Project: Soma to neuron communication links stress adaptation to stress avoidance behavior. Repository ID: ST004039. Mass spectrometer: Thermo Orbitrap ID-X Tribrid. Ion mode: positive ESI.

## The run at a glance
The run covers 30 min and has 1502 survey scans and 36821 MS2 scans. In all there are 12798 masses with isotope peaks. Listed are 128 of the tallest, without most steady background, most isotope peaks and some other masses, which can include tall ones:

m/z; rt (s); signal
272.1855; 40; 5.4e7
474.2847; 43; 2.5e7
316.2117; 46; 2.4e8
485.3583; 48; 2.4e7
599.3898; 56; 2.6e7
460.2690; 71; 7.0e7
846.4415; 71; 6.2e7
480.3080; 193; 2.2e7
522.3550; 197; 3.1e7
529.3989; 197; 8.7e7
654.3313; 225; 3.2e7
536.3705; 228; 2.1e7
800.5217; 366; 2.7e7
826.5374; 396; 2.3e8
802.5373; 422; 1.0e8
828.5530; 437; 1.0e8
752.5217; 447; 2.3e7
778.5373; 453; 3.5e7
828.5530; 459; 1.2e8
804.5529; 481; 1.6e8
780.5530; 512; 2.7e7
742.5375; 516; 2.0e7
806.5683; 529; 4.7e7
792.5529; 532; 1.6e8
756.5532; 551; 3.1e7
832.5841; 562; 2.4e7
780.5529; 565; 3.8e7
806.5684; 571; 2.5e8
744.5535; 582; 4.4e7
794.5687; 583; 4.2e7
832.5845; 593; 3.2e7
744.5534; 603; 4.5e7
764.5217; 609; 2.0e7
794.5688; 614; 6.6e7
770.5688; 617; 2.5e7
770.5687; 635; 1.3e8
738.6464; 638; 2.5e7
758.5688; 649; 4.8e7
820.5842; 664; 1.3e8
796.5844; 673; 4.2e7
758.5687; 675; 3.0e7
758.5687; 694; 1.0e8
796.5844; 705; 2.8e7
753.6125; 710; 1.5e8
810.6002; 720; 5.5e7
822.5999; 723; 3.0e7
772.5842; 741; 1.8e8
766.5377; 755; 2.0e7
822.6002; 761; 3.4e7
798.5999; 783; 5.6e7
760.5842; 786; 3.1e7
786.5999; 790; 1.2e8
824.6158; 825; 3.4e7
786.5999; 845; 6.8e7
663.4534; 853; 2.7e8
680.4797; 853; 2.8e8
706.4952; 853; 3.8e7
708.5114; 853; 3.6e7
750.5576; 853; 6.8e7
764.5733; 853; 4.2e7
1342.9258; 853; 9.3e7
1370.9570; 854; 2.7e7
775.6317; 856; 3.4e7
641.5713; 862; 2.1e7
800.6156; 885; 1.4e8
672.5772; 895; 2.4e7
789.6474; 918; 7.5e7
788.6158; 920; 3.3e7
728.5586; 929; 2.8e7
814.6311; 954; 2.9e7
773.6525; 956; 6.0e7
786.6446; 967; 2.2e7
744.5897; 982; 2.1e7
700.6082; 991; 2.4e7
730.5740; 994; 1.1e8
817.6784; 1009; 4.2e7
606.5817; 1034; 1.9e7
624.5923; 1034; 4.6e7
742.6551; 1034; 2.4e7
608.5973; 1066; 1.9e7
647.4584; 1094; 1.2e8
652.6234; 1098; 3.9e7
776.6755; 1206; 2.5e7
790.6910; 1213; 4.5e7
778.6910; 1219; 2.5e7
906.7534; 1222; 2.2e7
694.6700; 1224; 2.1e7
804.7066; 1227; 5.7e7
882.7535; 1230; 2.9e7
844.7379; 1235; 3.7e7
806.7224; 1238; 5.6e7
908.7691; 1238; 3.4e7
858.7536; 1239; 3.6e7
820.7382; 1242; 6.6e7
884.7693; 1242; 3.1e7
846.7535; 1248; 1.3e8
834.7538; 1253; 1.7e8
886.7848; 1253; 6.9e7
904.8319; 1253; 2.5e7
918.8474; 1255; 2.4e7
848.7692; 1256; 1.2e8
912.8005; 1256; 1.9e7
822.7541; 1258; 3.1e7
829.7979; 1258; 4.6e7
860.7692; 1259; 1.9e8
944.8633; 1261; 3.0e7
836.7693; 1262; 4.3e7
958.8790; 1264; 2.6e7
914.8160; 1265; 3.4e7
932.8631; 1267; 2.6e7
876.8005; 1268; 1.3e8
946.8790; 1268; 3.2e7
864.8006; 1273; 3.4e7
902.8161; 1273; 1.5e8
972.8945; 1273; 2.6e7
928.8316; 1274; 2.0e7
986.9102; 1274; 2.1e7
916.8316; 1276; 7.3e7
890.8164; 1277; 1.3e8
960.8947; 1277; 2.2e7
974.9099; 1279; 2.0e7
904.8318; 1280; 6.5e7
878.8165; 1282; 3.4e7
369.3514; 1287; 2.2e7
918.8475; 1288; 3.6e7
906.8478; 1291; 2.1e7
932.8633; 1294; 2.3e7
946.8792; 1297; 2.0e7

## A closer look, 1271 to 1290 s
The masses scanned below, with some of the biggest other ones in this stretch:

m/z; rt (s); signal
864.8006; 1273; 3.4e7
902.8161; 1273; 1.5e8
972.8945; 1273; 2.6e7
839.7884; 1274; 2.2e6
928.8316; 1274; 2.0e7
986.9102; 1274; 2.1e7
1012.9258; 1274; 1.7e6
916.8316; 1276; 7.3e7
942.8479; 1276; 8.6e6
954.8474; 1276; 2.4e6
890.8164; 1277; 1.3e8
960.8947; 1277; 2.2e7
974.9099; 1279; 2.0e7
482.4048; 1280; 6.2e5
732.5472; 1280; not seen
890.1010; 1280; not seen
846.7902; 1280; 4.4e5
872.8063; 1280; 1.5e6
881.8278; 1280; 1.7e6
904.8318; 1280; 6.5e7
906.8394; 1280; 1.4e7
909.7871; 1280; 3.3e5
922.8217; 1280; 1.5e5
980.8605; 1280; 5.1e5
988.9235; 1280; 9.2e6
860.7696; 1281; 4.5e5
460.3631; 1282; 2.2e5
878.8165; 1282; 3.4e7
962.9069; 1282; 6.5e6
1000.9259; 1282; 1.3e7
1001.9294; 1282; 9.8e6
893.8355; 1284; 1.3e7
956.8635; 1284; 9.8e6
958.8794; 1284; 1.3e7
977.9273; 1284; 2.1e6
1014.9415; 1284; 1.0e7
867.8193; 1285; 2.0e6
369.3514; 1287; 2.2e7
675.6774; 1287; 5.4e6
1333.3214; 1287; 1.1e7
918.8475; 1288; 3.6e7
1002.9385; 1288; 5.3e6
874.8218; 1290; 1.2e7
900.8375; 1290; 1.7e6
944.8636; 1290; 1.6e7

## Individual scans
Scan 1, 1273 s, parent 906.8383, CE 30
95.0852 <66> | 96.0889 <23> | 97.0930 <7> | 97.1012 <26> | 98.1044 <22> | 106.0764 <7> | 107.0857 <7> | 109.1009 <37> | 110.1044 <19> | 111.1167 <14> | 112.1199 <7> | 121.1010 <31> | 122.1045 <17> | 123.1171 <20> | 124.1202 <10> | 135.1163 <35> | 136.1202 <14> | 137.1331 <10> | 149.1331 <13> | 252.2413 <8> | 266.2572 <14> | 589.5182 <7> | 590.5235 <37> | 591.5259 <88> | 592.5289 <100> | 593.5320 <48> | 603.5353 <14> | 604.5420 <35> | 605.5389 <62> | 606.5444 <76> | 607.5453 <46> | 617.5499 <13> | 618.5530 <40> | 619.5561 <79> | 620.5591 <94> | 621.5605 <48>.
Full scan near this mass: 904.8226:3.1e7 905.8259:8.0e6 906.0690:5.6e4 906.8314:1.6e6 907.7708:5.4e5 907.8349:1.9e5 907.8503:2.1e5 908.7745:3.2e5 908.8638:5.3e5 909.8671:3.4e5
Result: Composition C57H110NO6+; not identified further. The selected precursor is its M+2 isotope peak.

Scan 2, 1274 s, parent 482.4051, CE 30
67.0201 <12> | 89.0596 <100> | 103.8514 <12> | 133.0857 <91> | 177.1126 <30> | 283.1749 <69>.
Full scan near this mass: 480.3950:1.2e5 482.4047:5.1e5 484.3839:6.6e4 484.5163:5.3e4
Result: Ion C25H56NO7+, likely [M+NH4]+ of C25H52O7; structure open. Class: Organooxygen compounds.
Candidates for C25H52O7 [M+NH4]+, with the chance of each:
  CCCCCCCCCCCCCOCCOCCOCCOCCOCCOCCO: 0.28
  CCCCCCCCCCCC(C)OCCOCCOCCOCCOCCOCCO (in silico): 0.06
  other: 0.66
Peak formulas, by exact mass:
  283.1749 C12H27O7+

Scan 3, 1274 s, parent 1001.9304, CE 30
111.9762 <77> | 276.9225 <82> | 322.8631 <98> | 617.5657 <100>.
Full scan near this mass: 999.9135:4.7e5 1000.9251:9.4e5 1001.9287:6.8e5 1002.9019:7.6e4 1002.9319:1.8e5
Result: Tentative composition C64H122NO6+. The selected precursor is its M+1 isotope peak.

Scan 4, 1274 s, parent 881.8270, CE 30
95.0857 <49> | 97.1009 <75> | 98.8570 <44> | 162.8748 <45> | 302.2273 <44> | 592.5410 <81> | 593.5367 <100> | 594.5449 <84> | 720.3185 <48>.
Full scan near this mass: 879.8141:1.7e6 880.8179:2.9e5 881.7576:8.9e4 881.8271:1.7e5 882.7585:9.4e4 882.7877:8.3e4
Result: Composition C54H109N2O6+; not identified further. This ion alone may not settle the call.
Peak formulas, by exact mass:
  95.0857 C7H11+
  97.1009 C7H13+
  594.5449 C37H72NO4+

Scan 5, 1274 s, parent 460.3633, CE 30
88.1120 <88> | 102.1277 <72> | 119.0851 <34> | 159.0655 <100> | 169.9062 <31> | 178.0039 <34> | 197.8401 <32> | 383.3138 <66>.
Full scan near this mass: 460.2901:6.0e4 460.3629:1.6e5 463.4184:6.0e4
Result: Composition C25H50NO6+; not identified further.
Peak formulas, by exact mass:
  119.0851 C9H11+
  159.0655 C7H11O4+
  383.3138 C23H43O4+

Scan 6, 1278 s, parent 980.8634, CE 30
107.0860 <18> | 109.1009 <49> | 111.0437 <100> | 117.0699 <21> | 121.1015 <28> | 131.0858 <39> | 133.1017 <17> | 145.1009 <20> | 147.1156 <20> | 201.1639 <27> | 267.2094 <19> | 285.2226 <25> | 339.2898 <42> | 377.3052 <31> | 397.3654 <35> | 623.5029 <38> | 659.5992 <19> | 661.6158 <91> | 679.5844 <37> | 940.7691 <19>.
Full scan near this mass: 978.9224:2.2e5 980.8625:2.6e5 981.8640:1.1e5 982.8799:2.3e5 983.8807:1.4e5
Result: Composition C63H114NO6+; not identified further. Class: Glycerolipids.
Peak formulas, by exact mass:
  107.0860 C8H11+
  109.1009 C8H13+
  111.0437 C6H7O2+
  117.0699 C9H9+
  121.1015 C9H13+
  131.0858 C10H11+
  133.1017 C10H13+
  145.1009 C11H13+
  147.1156 C11H15+
  201.1639 C15H21+
  267.2094 C20H27+
  377.3052 C24H41O3+
  623.5029 C41H67O4+
  659.5992 C46H77NO+•
  661.6158 C46H79NO+•
  679.5844 C42H79O6+

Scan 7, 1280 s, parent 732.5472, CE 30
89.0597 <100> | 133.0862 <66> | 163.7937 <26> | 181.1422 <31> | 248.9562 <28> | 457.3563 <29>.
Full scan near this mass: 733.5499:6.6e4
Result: Tentative composition C36H78NO13+.
Candidates for C36H74O13 [M+NH4]+, with the chance of each:
  CCCCCCCCCCCCOCCOCCOCCOCCOCCOCCOCCOCCOCCOCCOCCOCCO: 0.22
  other: 0.78
Peak formulas, by exact mass:
  89.0597 C4H9O2+
  133.0862 C6H13O3+

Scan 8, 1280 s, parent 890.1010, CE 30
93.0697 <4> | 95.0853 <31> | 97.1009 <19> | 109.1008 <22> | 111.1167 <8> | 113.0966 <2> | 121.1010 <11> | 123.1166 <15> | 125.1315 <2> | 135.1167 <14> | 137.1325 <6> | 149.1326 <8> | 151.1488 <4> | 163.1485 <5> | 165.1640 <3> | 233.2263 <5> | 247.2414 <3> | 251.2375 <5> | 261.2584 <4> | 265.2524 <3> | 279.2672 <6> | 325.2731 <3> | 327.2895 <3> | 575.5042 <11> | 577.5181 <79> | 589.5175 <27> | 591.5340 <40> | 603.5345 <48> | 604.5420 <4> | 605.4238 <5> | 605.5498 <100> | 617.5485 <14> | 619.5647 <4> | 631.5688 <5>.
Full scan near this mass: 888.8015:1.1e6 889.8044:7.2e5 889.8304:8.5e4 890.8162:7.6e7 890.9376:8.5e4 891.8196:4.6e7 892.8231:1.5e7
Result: Fragments with one fitting formula: 149.1326 C11H17+, 137.1325 C10H17+, 135.1167 C10H15+, 123.1166 C9H15+, 121.1010 C9H13+, 111.1167 C8H15+, 109.1008 C8H13+, 97.1009 C7H13+, 95.0853 C7H11+.

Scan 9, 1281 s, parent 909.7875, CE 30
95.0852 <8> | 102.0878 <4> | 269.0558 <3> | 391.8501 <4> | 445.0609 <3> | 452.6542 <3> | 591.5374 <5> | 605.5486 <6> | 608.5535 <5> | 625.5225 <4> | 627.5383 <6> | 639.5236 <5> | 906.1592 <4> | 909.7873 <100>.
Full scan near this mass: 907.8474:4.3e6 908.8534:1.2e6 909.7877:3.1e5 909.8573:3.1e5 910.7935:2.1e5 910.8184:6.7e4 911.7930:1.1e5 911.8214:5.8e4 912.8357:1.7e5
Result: Tentative composition C57H106NaO6+. A better scan would help confirm this.

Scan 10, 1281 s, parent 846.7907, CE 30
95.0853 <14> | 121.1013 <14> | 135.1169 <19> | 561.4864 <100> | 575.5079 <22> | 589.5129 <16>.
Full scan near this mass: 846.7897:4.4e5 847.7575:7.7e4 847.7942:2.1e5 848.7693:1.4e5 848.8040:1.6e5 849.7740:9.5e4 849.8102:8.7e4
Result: Tentative composition C54H104NO5+. This ion alone may not settle the call.
Peak formulas, by exact mass:
  95.0853 C7H11+
  121.1013 C9H13+
  135.1169 C10H15+
  561.4864 C36H65O4+

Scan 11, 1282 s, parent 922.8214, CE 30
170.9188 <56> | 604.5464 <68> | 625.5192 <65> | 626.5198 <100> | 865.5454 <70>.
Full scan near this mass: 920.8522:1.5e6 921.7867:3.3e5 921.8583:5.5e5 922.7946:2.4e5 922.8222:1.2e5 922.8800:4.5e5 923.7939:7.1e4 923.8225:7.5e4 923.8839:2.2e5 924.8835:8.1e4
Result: Tentative composition C58H109NNaO5+. This ion alone may not settle the call. The spectrum may be mixed.

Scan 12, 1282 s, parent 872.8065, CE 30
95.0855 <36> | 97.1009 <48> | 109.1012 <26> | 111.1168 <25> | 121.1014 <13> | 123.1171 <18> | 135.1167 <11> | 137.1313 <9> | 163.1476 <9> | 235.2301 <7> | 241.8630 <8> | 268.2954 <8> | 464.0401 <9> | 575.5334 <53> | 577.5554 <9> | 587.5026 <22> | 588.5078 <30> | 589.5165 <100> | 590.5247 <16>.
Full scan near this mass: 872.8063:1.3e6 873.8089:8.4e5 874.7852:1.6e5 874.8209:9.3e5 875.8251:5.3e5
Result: Ion C56H106NO5+, likely [M+NH4]+ of C56H102O5; structure open. Class: Glycerolipids.
Peak formulas, by exact mass:
  95.0855 C7H11+
  97.1009 C7H13+
  109.1012 C8H13+
  111.1168 C8H15+
  121.1014 C9H13+
  123.1171 C9H15+
  135.1167 C10H15+
  137.1313 C10H17+
  163.1476 C12H19+
  577.5554 C38H73O3+
  587.5026 C38H67O4+
  589.5165 C38H69O4+
  590.5247 C38H70O4+•

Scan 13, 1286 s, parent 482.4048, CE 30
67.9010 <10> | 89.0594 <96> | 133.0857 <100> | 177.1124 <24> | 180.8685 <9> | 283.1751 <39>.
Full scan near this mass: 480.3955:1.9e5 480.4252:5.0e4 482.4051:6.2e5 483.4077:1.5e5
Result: Ion C25H56NO7+, likely [M+NH4]+ of C25H52O7; structure open. Class: Organooxygen compounds.
Candidates for C25H52O7 [M+NH4]+, with the chance of each:
  CCCCCCCCCCCCCOCCOCCOCCOCCOCCOCCO: 0.28
  CCCCCCCCCCCC(C)OCCOCCOCCOCCOCCOCCO (in silico): 0.06
  other: 0.66
Peak formulas, by exact mass:
  283.1751 C12H27O7+

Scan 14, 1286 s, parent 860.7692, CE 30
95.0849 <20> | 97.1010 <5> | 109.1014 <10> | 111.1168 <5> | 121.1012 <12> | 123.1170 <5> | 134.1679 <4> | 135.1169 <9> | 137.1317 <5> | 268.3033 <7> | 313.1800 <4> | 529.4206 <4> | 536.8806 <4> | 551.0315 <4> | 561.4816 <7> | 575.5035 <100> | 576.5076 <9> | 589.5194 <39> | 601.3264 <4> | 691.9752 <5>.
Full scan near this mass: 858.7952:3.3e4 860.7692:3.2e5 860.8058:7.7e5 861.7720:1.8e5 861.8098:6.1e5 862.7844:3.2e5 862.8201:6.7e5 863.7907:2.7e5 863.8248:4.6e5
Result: Ion C54H102NO6+, likely [M+NH4]+ of C54H98O6; structure open. Class: Glycerolipids.
Peak formulas, by exact mass:
  95.0849 C7H11+
  97.1010 C7H13+
  109.1014 C8H13+
  111.1168 C8H15+
  121.1012 C9H13+
  123.1170 C9H15+
  135.1169 C10H15+
  137.1317 C10H17+
  313.1800 C20H25O3+
  575.5035 C37H67O4+
  589.5194 C38H69O4+

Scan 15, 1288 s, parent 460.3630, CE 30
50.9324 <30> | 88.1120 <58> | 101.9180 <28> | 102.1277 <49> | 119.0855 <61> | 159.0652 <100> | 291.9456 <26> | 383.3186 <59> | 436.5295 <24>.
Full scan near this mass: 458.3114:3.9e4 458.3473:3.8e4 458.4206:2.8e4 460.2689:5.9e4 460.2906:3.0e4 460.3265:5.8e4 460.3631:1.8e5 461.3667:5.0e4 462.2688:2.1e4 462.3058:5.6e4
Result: Composition C25H50NO6+; not identified further.
Peak formulas, by exact mass:
  119.0855 C9H11+
  159.0652 C7H11O4+

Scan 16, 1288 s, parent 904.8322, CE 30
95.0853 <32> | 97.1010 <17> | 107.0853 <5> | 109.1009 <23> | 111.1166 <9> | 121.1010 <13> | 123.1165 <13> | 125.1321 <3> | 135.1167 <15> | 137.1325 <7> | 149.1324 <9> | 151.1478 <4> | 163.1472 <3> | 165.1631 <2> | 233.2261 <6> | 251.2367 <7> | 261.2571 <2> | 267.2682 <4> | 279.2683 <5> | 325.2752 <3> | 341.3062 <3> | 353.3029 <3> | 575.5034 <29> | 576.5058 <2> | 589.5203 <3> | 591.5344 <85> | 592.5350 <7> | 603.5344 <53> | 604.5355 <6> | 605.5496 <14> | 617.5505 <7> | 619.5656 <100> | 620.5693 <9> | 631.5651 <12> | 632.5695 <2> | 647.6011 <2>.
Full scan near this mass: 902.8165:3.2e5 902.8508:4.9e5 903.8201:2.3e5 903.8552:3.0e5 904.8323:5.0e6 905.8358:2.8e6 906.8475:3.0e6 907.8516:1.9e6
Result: Level 3: TG 54:2 | C57H106O6 | [M+NH4]+.
Peak formulas, by exact mass:
  95.0853 C7H11+
  97.1010 C7H13+
  107.0853 C8H11+
  109.1009 C8H13+
  111.1166 C8H15+
  121.1010 C9H13+
  123.1165 C9H15+
  135.1167 C10H15+
  137.1325 C10H17+
  149.1324 C11H17+
  151.1478 C11H19+
  233.2261 C17H29+
  251.2367 C17H31O+
  279.2683 C19H35O+
  575.5034 C37H67O4+
  591.5344 C38H71O4+
  603.5344 C39H71O4+
  605.5496 C39H73O4+
  617.5505 C40H73O4+
  619.5656 C40H75O4+
  631.5651 C41H75O4+

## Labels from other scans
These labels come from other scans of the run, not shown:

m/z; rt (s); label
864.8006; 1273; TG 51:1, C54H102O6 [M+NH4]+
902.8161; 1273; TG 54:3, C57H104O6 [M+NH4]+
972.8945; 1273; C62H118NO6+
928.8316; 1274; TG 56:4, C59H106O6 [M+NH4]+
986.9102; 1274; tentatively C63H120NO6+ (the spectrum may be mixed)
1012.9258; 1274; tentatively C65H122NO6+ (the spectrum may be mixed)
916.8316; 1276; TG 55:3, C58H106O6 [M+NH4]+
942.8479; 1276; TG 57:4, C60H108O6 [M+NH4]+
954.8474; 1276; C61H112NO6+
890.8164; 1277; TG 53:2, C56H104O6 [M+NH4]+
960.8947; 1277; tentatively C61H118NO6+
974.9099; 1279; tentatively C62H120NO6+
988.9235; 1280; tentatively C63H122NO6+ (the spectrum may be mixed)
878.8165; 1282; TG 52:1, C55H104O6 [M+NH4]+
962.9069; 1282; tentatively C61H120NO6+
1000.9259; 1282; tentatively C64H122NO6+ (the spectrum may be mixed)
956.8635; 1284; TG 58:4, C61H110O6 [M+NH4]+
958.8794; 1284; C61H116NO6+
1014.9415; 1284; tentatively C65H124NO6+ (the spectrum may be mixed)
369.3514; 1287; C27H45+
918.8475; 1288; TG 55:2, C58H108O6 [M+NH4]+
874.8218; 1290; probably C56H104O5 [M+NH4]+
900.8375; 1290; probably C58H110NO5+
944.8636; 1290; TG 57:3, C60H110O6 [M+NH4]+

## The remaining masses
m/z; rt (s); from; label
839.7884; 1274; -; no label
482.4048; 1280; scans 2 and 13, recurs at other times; probably C25H52O7 [M+NH4]+ (perhaps background, or a peak's tail)
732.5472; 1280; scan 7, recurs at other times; tentatively C36H78NO13+ (not in the survey scan, so doubtful) (perhaps background, or a peak's tail)
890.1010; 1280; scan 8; no label
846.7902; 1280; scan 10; tentatively C54H104NO5+
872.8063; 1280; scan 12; probably C56H102O5 [M+NH4]+
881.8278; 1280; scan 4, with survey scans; probably an isotope peak of 878.8165, and not the ion that its scan alone suggests
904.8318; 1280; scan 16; TG 54:2, C57H106O6 [M+NH4]+
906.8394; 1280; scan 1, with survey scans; probably an isotope peak of 904.8318
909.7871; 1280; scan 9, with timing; probably [M+Na]+ of the molecule that gives 904.8318 (TG 54:2)
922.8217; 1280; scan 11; tentatively C58H109NNaO5+ (the spectrum may be mixed)
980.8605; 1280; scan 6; C63H114NO6+
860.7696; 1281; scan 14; probably C54H98O6 [M+NH4]+
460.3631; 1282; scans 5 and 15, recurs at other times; C25H50NO6+ (perhaps background, or a peak's tail)
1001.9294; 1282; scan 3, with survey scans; probably an isotope peak of 1000.9259
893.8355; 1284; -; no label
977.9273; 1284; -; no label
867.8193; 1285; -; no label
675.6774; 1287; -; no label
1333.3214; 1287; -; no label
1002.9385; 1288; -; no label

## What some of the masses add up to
- At 1280 s, 2 masses probably come from one molecule, TG 54:2 (C57H106O6): 904.8318 [M+NH4]+ and 909.7871 [M+Na]+.